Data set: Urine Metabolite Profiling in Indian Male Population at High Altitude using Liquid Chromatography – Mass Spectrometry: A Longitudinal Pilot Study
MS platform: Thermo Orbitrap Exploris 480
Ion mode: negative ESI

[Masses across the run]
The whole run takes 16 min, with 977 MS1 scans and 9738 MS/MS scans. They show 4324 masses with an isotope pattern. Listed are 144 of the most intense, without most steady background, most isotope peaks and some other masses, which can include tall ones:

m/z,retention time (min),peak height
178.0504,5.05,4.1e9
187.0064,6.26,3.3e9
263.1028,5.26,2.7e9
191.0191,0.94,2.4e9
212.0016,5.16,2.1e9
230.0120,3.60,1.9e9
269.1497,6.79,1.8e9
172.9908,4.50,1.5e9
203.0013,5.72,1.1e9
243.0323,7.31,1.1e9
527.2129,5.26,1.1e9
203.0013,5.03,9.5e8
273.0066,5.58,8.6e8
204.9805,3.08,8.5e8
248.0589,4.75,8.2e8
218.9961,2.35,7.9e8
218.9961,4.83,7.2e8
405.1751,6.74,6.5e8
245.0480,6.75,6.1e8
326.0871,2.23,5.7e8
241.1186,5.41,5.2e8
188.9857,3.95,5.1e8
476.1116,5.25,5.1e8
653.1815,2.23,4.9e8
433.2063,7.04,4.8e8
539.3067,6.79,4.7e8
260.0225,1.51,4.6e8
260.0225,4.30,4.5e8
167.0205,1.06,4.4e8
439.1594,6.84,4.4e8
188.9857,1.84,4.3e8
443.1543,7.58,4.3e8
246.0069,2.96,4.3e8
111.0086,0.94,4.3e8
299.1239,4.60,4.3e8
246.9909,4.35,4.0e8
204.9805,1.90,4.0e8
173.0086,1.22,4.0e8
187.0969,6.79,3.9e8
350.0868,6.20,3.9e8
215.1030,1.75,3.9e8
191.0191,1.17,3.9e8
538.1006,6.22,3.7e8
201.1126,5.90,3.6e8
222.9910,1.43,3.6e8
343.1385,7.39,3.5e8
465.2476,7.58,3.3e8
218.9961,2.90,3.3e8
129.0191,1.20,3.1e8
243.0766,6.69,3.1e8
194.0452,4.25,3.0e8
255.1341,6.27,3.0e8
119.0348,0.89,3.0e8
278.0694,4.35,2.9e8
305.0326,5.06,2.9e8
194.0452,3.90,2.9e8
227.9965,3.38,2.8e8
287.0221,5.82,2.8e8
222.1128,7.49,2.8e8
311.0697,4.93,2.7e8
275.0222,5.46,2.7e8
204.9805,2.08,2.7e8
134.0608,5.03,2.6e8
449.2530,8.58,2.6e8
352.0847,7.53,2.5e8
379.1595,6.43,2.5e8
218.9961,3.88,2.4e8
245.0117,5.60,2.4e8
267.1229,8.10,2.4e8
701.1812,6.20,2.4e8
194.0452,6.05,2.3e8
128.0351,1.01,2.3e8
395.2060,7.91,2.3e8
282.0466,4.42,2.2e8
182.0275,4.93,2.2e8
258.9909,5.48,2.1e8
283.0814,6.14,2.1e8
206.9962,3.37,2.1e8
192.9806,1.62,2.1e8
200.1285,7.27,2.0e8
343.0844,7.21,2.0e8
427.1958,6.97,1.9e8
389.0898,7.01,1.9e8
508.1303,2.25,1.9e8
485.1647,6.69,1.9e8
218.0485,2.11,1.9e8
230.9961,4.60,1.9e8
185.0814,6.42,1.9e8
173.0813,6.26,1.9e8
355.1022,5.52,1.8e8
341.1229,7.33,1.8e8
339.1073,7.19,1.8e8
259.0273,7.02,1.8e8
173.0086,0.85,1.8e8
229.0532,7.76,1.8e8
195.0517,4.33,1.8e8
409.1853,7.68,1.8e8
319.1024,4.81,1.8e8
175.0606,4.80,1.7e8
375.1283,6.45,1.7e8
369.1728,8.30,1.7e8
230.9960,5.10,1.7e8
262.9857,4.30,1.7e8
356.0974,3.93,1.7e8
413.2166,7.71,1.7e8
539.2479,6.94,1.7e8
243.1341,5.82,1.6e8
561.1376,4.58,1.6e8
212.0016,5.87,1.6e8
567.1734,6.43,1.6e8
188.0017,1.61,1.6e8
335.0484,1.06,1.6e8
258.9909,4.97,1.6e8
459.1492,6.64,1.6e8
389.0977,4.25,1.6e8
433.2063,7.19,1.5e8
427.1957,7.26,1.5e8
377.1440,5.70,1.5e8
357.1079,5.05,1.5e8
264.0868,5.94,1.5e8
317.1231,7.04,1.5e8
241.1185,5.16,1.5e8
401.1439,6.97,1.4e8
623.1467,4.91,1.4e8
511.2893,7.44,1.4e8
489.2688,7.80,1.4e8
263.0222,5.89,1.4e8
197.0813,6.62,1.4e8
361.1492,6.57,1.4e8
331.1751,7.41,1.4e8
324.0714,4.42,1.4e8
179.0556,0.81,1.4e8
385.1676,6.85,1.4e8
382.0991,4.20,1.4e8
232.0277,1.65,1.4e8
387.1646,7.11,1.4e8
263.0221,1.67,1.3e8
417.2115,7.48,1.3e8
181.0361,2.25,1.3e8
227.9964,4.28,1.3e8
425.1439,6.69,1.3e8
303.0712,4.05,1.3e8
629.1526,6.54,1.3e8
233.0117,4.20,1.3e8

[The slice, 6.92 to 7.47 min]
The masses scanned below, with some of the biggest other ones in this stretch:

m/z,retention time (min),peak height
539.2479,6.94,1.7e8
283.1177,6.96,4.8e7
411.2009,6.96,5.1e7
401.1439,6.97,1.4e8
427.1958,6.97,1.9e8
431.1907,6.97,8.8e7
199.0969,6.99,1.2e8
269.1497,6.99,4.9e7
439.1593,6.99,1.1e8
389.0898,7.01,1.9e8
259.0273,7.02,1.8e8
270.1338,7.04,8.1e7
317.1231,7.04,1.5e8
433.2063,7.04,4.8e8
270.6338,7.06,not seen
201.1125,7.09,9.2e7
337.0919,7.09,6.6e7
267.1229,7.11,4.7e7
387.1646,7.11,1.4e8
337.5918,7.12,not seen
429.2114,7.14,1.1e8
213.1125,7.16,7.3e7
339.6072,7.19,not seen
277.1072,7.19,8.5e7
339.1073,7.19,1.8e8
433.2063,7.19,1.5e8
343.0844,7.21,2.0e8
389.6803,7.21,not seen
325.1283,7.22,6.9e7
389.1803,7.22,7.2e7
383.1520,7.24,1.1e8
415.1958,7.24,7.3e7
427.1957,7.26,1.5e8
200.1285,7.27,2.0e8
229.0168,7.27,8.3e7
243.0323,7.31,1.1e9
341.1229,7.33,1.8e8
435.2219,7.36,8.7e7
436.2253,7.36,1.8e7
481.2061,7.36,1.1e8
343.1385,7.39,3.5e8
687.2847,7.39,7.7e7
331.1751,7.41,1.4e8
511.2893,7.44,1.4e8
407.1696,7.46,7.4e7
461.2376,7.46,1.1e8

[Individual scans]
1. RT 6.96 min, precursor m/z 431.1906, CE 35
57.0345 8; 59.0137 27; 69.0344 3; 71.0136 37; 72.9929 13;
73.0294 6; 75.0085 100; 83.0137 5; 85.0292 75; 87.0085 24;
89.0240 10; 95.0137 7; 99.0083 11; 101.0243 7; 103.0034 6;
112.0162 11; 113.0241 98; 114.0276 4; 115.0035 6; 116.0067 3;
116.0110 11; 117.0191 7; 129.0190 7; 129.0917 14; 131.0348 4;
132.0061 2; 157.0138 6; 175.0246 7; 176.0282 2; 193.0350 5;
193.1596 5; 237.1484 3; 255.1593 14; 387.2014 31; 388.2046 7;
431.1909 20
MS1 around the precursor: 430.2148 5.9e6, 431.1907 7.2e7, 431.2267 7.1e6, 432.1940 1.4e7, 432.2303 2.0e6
C20H31O10-; most likely C20H32O10 as [M-H]-. No structure assigned.
Peaks: m/z 431.1909 C20H31O10- (precursor); m/z 387.2014 C19H31O8- loss of CO2; m/z 255.1593 C14H23O4-; m/z 193.1596 C13H21O-; m/z 193.0350 C6H9O7-; m/z 175.0246 C6H7O6-; m/z 157.0138 C6H5O5-; m/z 131.0348 C5H7O4-; m/z 129.0917 C7H13O2-; m/z 129.0190 C5H5O4-; m/z 117.0191 C4H5O4-; m/z 115.0035 C4H3O4-; m/z 113.0241 C5H5O3-; m/z 112.0162 C5H4O3-•; m/z 103.0034 C3H3O4-; m/z 101.0243 C4H5O3-; m/z 99.0083 C4H3O3-; m/z 95.0137 C5H3O2-; m/z 89.0240 C3H5O3-; m/z 87.0085 C3H3O3-; m/z 85.0292 C4H5O2-; m/z 83.0137 C4H3O2-; m/z 75.0085 C2H3O3-; m/z 73.0294 C3H5O2-; m/z 72.9929 C2HO3-; m/z 71.0136 C3H3O2-; m/z 59.0137 C2H3O2-; m/z 57.0345 C3H5O-

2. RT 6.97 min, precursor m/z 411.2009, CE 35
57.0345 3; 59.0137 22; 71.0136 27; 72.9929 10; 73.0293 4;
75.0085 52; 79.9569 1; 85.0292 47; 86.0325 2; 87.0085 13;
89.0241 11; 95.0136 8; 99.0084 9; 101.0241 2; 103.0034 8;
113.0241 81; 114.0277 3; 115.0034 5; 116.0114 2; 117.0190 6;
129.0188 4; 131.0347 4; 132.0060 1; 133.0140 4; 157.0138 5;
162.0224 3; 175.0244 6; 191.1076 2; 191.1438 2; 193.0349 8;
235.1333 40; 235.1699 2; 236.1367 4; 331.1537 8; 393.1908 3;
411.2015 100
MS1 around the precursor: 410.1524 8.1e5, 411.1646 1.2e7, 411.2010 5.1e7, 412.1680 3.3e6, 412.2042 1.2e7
Level 3: related to the [M-H]- ion of Androsterone glucuronide, CC12CCC3C(CCC4CC(OC5OC(C(=O)O)C(O)C(O)C5O)CCC43C)C1CCC2=O, with -C4H6 (-54.0470 Da). Ion C21H31O8-, neutral C21H32O8. The formula is firmer than the structure.
Peaks: m/z 411.2015 C21H31O8- (precursor); m/z 393.1908 C21H29O7- loss of H2O; m/z 235.1699 C15H23O2-; m/z 175.0244 C6H7O6-; m/z 157.0138 C6H5O5-; m/z 129.0188 C5H5O4-; m/z 117.0190 C4H5O4-; m/z 115.0034 C4H3O4-; m/z 113.0241 C5H5O3-; m/z 101.0241 C4H5O3-; m/z 99.0084 C4H3O3-; m/z 95.0136 C5H3O2-; m/z 89.0241 C3H5O3-; m/z 87.0085 C3H3O3-; m/z 85.0292 C4H5O2-; m/z 75.0085 C2H3O3-; m/z 73.0293 C3H5O2-; m/z 72.9929 C2HO3-; m/z 71.0136 C3H3O2-; m/z 59.0137 C2H3O2-; m/z 57.0345 C3H5O-

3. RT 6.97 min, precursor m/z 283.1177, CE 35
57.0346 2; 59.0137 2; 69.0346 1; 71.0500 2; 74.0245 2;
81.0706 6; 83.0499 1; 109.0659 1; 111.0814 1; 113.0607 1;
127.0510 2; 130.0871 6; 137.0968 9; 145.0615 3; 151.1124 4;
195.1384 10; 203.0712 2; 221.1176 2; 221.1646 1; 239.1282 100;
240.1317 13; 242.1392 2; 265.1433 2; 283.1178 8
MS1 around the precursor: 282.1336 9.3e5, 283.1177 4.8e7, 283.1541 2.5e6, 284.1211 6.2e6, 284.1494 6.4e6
C14H19O6-; most likely C14H20O6 as [M-H]-. No structure assigned.
Peaks: m/z 283.1178 C14H19O6- (precursor); m/z 239.1282 C13H19O4- loss of CO2; m/z 195.1384 C12H19O2- loss of C2O4; m/z 137.0968 C9H13O-; m/z 81.0706 C6H9-
Candidates for C14H20O6 [M-H]-, with the chance of each: Cc1c(CCCC(C)O)oc(CCC(=O)O)c1C(=O)O 0.19; CC1OC1C1(C(=O)O)CCCCC1(C(=O)O)C1OC1C 0.05; not listed 0.76

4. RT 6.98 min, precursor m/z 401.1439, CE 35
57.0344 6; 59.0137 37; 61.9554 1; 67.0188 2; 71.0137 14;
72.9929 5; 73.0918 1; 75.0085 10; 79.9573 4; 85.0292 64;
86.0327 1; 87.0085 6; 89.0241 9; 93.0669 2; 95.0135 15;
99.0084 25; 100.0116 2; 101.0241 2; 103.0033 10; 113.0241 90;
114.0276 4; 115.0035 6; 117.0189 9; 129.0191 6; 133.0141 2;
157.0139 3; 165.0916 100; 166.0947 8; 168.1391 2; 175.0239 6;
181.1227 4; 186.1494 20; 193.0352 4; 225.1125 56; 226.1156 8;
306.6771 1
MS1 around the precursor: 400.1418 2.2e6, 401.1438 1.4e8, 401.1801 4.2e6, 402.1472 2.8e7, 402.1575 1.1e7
C18H25O10-; most likely C18H26O10 as [M-H]-. No structure assigned.
Peaks: m/z 225.1125 C12H17O4-; m/z 181.1227 C11H17O2-; m/z 175.0239 C6H7O6-; m/z 165.0916 C10H13O2-; m/z 129.0191 C5H5O4-; m/z 117.0189 C4H5O4-; m/z 115.0035 C4H3O4-; m/z 113.0241 C5H5O3-; m/z 103.0033 C3H3O4-; m/z 99.0084 C4H3O3-; m/z 95.0135 C5H3O2-; m/z 89.0241 C3H5O3-; m/z 87.0085 C3H3O3-; m/z 85.0292 C4H5O2-; m/z 75.0085 C2H3O3-; m/z 72.9929 C2HO3-; m/z 71.0137 C3H3O2-; m/z 59.0137 C2H3O2-; m/z 57.0344 C3H5O-

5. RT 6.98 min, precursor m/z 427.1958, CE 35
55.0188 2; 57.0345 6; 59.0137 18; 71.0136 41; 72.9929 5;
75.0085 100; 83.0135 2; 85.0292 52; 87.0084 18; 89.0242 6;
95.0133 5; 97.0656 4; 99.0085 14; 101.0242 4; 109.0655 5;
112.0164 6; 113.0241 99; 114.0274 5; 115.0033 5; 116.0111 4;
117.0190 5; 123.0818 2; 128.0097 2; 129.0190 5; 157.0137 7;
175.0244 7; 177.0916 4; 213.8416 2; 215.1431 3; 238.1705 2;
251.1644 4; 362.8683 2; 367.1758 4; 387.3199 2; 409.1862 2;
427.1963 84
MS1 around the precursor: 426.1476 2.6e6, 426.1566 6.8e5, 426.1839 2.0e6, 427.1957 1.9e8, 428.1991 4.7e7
C21H31O9-; most likely C21H32O9 as [M-H]-. No structure assigned.
Peaks: m/z 427.1963 C21H31O9- (precursor); m/z 175.0244 C6H7O6-; m/z 157.0137 C6H5O5-; m/z 129.0190 C5H5O4-; m/z 117.0190 C4H5O4-; m/z 115.0033 C4H3O4-; m/z 113.0241 C5H5O3-; m/z 109.0655 C7H9O-; m/z 99.0085 C4H3O3-; m/z 97.0656 C6H9O-; m/z 95.0133 C5H3O2-; m/z 89.0242 C3H5O3-; m/z 87.0084 C3H3O3-; m/z 85.0292 C4H5O2-; m/z 75.0085 C2H3O3-; m/z 72.9929 C2HO3-; m/z 71.0136 C3H3O2-; m/z 59.0137 C2H3O2-; m/z 57.0345 C3H5O-

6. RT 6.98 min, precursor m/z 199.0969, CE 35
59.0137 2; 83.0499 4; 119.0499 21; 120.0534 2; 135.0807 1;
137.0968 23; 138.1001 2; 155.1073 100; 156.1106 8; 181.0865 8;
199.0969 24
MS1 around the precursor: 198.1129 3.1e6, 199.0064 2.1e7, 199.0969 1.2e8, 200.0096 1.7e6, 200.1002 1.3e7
The ion is C10H15O4-.
Peaks: m/z 199.0969 C10H15O4- (precursor); m/z 181.0865 C10H13O3- loss of H2O; m/z 155.1073 C9H15O2- loss of CO2; m/z 137.0968 C9H13O- loss of CH2O3; m/z 119.0499 C8H7O-

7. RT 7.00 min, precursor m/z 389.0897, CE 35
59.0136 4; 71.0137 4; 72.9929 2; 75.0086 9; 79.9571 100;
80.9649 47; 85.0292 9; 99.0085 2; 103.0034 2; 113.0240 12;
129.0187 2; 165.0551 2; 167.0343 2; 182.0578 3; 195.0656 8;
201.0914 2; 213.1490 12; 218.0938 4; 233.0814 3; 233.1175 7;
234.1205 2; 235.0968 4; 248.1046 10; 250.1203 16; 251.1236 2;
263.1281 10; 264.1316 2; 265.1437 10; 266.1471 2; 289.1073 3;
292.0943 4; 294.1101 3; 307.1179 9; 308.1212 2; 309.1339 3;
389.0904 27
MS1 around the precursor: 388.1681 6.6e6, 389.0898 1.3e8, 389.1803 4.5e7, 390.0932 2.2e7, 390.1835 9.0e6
C16H21O9S-; most likely C16H22O9S as [M-H]-. No structure assigned.
Peaks: m/z 389.0904 C16H21O9S- (precursor); m/z 307.1179 C16H19O6- loss of H2O3S; m/z 265.1437 C15H21O4-; m/z 263.1281 C15H19O4-; m/z 250.1203 C14H18O4-•; m/z 248.1046 C14H16O4-•; m/z 235.0968 C13H15O4-; m/z 233.1175 C14H17O3-; m/z 195.0656 C10H11O4-; m/z 113.0240 C5H5O3-; m/z 85.0292 C4H5O2-; m/z 80.9649 HO3S-; m/z 75.0086 C2H3O3-; m/z 59.0136 C2H3O2-

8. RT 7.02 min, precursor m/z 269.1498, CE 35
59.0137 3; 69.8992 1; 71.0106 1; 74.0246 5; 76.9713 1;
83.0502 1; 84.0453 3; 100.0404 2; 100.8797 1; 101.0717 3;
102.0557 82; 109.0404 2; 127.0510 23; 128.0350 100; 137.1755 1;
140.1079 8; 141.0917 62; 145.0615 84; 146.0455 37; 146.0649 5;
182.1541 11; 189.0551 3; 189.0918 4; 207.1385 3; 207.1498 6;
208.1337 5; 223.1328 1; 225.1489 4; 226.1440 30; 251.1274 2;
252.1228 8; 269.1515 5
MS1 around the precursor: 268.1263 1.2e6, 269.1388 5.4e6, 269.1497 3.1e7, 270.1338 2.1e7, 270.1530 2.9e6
A weak lead: FA 8:1 amide of glutamine, C13H22N2O4, [M-H]-.
Peaks: m/z 269.1515 C13H21N2O4- (precursor); m/z 252.1228 C13H18NO4- loss of NH3; m/z 226.1440 C12H20NO3- loss of HNCO; m/z 208.1337 C12H18NO2- loss of CH3NO2; m/z 207.1498 C12H19N2O- loss of CH2O3; m/z 182.1541 C11H20NO- loss of C2HNO3; m/z 146.0455 C5H8NO4-; m/z 145.0615 C5H9N2O3-; m/z 141.0917 C8H13O2-; m/z 140.1079 C8H14NO-; m/z 128.0350 C5H6NO3-; m/z 127.0510 C5H7N2O2-; m/z 102.0557 C4H8NO2-; m/z 74.0246 C2H4NO2-

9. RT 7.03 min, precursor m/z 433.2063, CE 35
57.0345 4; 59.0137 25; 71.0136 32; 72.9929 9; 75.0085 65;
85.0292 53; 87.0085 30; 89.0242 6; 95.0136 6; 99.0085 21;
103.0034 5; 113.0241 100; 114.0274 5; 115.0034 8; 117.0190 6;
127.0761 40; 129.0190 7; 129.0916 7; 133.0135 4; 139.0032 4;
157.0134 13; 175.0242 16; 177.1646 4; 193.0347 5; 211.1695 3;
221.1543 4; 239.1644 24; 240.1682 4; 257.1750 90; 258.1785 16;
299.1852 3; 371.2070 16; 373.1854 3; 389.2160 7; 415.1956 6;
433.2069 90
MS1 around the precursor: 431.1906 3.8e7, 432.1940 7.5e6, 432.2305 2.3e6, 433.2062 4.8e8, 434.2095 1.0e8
C20H33O10-; most likely C20H34O10 as [M-H]-. No structure assigned.
Peaks: m/z 433.2069 C20H33O10- (precursor); m/z 415.1956 C20H31O9- loss of H2O; m/z 389.2160 C19H33O8- loss of CO2; m/z 371.2070 C19H31O7- loss of CH2O3; m/z 257.1750 C14H25O4-; m/z 239.1644 C14H23O3-; m/z 221.1543 C14H21O2-; m/z 193.0347 C6H9O7-; m/z 175.0242 C6H7O6-; m/z 157.0134 C6H5O5-; m/z 129.0916 C7H13O2-; m/z 129.0190 C5H5O4-; m/z 127.0761 C7H11O2-; m/z 117.0190 C4H5O4-; m/z 115.0034 C4H3O4-; m/z 113.0241 C5H5O3-; m/z 103.0034 C3H3O4-; m/z 99.0085 C4H3O3-; m/z 95.0136 C5H3O2-; m/z 89.0242 C3H5O3-; m/z 87.0085 C3H3O3-; m/z 85.0292 C4H5O2-; m/z 75.0085 C2H3O3-; m/z 72.9929 C2HO3-; m/z 71.0136 C3H3O2-; m/z 59.0137 C2H3O2-; m/z 57.0345 C3H5O-

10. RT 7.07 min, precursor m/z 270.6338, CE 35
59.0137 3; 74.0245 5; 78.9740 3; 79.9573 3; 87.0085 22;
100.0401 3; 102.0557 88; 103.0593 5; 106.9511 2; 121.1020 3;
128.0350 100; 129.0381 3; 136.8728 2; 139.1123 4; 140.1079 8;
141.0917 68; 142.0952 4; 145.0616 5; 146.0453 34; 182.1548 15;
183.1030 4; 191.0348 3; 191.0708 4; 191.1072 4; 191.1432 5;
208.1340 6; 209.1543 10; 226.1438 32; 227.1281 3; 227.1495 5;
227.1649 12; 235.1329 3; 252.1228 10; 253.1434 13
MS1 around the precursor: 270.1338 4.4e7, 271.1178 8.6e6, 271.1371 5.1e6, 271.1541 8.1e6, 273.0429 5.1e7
Unassigned.

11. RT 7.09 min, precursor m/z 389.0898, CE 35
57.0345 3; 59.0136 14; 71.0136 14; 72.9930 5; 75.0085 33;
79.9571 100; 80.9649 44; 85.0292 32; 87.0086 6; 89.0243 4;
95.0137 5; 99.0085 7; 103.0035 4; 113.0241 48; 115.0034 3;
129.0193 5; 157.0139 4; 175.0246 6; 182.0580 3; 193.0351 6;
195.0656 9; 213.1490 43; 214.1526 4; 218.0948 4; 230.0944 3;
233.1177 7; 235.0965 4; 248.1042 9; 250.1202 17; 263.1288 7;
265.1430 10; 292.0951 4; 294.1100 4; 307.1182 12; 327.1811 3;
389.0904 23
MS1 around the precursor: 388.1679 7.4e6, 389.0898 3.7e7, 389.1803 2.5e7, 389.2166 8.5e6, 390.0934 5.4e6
C16H21O9S-; most likely C15H20O7S as [M+HCOO]-. No structure assigned. This ion alone may not settle the call. The spectrum may be mixed.
Peaks: m/z 389.0904 C16H21O9S- (precursor); m/z 307.1182 C16H19O6- loss of H2O3S; m/z 265.1430 C15H21O4-; m/z 263.1288 C15H19O4-; m/z 250.1202 C14H18O4-•; m/z 233.1177 C14H17O3-; m/z 195.0656 C10H11O4-; m/z 193.0351 C6H9O7-; m/z 175.0246 C6H7O6-; m/z 157.0139 C6H5O5-; m/z 129.0193 C5H5O4-; m/z 113.0241 C5H5O3-; m/z 103.0035 C3H3O4-; m/z 99.0085 C4H3O3-; m/z 95.0137 C5H3O2-; m/z 87.0086 C3H3O3-; m/z 85.0292 C4H5O2-; m/z 80.9649 HO3S-; m/z 75.0085 C2H3O3-; m/z 72.9930 C2HO3-; m/z 71.0136 C3H3O2-; m/z 59.0136 C2H3O2-

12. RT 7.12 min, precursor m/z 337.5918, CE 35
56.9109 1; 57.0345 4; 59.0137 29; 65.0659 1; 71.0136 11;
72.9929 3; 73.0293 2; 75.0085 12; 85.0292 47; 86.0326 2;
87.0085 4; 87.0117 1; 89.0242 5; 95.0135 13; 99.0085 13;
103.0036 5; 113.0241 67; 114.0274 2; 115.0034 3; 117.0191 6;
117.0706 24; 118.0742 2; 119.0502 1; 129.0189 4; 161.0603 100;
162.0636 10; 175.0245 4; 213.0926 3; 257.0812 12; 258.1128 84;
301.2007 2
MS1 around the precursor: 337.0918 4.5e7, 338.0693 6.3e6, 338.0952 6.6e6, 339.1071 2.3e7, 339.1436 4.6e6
By mass alone: 117.0706 C9H9-, 117.0191 C4H5O4-, 113.0241 C5H5O3-, 99.0085 C4H3O3-, 95.0135 C5H3O2-, 89.0242 C3H5O3-, 85.0292 C4H5O2-, 75.0085 C2H3O3-, 71.0136 C3H3O2-, 59.0137 C2H3O2-.

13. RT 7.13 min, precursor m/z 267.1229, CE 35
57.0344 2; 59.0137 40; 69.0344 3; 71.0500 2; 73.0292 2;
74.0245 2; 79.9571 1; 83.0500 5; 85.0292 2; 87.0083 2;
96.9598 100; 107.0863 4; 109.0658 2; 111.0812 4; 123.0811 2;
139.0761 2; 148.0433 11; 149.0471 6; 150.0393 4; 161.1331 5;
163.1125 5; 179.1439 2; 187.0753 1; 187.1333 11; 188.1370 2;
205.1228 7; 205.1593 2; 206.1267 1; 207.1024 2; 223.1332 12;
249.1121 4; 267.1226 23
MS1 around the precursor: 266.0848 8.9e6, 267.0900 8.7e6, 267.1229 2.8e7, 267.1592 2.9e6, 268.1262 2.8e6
C14H19O5-; most likely C14H20O5 as [M-H]-. No structure assigned.

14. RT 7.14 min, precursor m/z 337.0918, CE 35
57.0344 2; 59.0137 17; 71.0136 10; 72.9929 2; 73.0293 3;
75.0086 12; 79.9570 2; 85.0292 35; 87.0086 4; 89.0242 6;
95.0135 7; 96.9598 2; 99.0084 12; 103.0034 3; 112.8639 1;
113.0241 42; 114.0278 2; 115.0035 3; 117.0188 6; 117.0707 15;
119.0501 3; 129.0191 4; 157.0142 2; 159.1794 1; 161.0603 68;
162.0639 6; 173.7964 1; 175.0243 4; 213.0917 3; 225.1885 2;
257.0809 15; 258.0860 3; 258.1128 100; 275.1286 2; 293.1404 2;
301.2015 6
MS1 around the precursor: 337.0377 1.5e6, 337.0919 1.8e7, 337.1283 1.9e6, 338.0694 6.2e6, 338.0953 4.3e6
C16H17O8-; most likely C16H18O8 as [M-H]-. No structure assigned. Likely class: Organooxygen compounds.
Peaks: m/z 257.0809 C15H13O4- loss of CH4O4; m/z 161.0603 C10H9O2-; m/z 117.0707 C9H9-; m/z 117.0188 C4H5O4-; m/z 113.0241 C5H5O3-; m/z 99.0084 C4H3O3-; m/z 95.0135 C5H3O2-; m/z 89.0242 C3H5O3-; m/z 85.0292 C4H5O2-; m/z 75.0086 C2H3O3-; m/z 71.0136 C3H3O2-; m/z 59.0137 C2H3O2-

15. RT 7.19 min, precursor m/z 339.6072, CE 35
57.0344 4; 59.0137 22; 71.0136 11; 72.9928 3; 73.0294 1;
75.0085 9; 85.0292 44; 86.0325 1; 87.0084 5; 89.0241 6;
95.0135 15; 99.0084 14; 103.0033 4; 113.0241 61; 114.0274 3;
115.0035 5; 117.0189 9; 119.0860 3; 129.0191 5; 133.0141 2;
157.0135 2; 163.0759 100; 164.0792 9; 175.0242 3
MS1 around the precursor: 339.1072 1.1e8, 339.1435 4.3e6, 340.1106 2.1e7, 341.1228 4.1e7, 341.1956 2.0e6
By mass alone: 129.0191 C5H5O4-, 117.0189 C4H5O4-, 113.0241 C5H5O3-, 99.0084 C4H3O3-, 95.0135 C5H3O2-, 89.0241 C3H5O3-, 85.0292 C4H5O2-, 75.0085 C2H3O3-, 71.0136 C3H3O2-, 59.0137 C2H3O2-.

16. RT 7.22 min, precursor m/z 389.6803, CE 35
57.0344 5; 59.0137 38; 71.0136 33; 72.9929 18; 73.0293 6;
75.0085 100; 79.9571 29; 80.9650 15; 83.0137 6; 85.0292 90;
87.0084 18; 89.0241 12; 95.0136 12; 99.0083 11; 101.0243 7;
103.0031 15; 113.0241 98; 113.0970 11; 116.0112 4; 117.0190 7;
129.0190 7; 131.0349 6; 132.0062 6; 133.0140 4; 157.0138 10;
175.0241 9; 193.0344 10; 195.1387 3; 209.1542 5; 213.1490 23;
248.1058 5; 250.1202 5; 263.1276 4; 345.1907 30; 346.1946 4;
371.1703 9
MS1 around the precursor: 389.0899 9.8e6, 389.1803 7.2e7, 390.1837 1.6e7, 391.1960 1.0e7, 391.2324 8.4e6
By mass alone: 157.0138 C6H5O5-, 131.0349 C5H7O4-, 129.0190 C5H5O4-, 117.0190 C4H5O4-, 113.0970 C7H13O-, 113.0241 C5H5O3-, 103.0031 C3H3O4-, 101.0243 C4H5O3-, 99.0083 C4H3O3-, 95.0136 C5H3O2-, 89.0241 C3H5O3-, 87.0084 C3H3O3-, 85.0292 C4H5O2-, 83.0137 C4H3O2-, 75.0085 C2H3O3-, 73.0293 C3H5O2-, 72.9929 C2HO3-, 71.0136 C3H3O2-, 59.0137 C2H3O2-, 57.0344 C3H5O-.

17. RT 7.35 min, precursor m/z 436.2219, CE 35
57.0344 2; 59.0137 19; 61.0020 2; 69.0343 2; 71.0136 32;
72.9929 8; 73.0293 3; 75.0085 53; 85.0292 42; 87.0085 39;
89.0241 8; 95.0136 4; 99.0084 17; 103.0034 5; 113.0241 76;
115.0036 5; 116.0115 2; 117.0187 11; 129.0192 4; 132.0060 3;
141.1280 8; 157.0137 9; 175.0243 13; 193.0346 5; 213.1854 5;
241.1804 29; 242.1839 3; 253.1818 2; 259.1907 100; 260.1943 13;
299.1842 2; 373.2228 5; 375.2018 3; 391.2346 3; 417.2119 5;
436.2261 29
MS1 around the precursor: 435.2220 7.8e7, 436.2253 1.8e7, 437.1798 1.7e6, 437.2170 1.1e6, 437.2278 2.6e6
By mass alone: 157.0137 C6H5O5-, 141.1280 C9H17O-, 117.0187 C4H5O4-, 115.0036 C4H3O4-, 113.0241 C5H5O3-, 103.0034 C3H3O4-, 99.0084 C4H3O3-, 89.0241 C3H5O3-, 87.0085 C3H3O3-, 85.0292 C4H5O2-, 75.0085 C2H3O3-, 72.9929 C2HO3-, 71.0136 C3H3O2-, 59.0137 C2H3O2-.

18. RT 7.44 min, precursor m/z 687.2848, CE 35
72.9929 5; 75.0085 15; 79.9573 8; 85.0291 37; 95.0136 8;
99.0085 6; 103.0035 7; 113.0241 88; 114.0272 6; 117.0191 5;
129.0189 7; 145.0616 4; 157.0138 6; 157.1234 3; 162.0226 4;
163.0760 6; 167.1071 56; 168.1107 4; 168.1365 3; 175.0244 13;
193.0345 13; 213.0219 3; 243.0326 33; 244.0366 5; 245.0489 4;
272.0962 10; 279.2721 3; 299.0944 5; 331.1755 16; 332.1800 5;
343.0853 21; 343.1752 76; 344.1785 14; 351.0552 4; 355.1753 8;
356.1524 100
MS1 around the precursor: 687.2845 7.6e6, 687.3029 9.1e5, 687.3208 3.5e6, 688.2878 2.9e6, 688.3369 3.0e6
C32H47O16-; most likely C32H48O16 as [M-H]-. No structure assigned.
Peaks: m/z 355.1753 C18H27O7-; m/z 351.0552 C12H15O12-; m/z 343.1752 C17H27O7-; m/z 331.1755 C16H27O7-; m/z 193.0345 C6H9O7-; m/z 175.0244 C6H7O6-; m/z 167.1071 C10H15O2-; m/z 163.0760 C10H11O2-; m/z 157.0138 C6H5O5-; m/z 129.0189 C5H5O4-; m/z 117.0191 C4H5O4-; m/z 113.0241 C5H5O3-; m/z 103.0035 C3H3O4-; m/z 99.0085 C4H3O3-; m/z 95.0136 C5H3O2-; m/z 85.0291 C4H5O2-; m/z 75.0085 C2H3O3-; m/z 72.9929 C2HO3-

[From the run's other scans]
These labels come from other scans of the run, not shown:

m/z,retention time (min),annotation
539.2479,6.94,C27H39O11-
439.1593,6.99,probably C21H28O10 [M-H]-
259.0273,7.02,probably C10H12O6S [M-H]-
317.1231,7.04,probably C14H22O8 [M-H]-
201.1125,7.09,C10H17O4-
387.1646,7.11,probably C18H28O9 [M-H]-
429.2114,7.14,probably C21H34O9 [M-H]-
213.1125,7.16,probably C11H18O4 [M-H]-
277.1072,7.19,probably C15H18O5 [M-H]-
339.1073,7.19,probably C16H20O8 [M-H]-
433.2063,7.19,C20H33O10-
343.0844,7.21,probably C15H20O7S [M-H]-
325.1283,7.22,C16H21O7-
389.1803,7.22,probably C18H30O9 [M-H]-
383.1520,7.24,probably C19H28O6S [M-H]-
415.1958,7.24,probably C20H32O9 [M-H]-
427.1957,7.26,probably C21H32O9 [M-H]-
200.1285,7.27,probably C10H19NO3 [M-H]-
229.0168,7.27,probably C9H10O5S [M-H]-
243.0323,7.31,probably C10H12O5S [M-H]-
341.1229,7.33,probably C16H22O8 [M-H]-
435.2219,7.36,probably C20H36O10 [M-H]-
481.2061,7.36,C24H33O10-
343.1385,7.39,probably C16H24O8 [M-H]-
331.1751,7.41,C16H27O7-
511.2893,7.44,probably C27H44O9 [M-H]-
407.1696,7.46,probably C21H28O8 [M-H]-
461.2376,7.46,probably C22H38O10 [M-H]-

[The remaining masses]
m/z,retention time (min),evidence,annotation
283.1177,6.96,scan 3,probably C14H20O6 [M-H]-
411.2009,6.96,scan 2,probably C21H32O8 [M-H]-
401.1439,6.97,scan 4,probably C18H26O10 [M-H]-
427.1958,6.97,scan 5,probably C21H32O9 [M-H]-
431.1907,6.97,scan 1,probably C20H32O10 [M-H]-
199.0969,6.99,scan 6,C10H15O4-
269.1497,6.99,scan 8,"tentatively FA 8:1 amide of glutamine, C13H22N2O4 [M-H]-"
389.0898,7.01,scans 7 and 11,probably C16H22O9S [M-H]-
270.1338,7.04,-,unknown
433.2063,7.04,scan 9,probably C20H34O10 [M-H]-
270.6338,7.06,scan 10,unknown
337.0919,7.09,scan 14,probably C16H18O8 [M-H]-
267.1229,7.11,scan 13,probably C14H20O5 [M-H]-
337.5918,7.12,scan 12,unknown
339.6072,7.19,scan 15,unknown
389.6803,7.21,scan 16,unknown
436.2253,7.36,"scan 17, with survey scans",probably an isotope peak of 435.2219
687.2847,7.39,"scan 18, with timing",probably [2M-H]- of the molecule that gives 343.1385 (C16H24O8)

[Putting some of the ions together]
- At 7.39 min, 2 masses probably come from one molecule, C16H24O8: 343.1385 [M-H]- and 687.2847 [2M-H]-.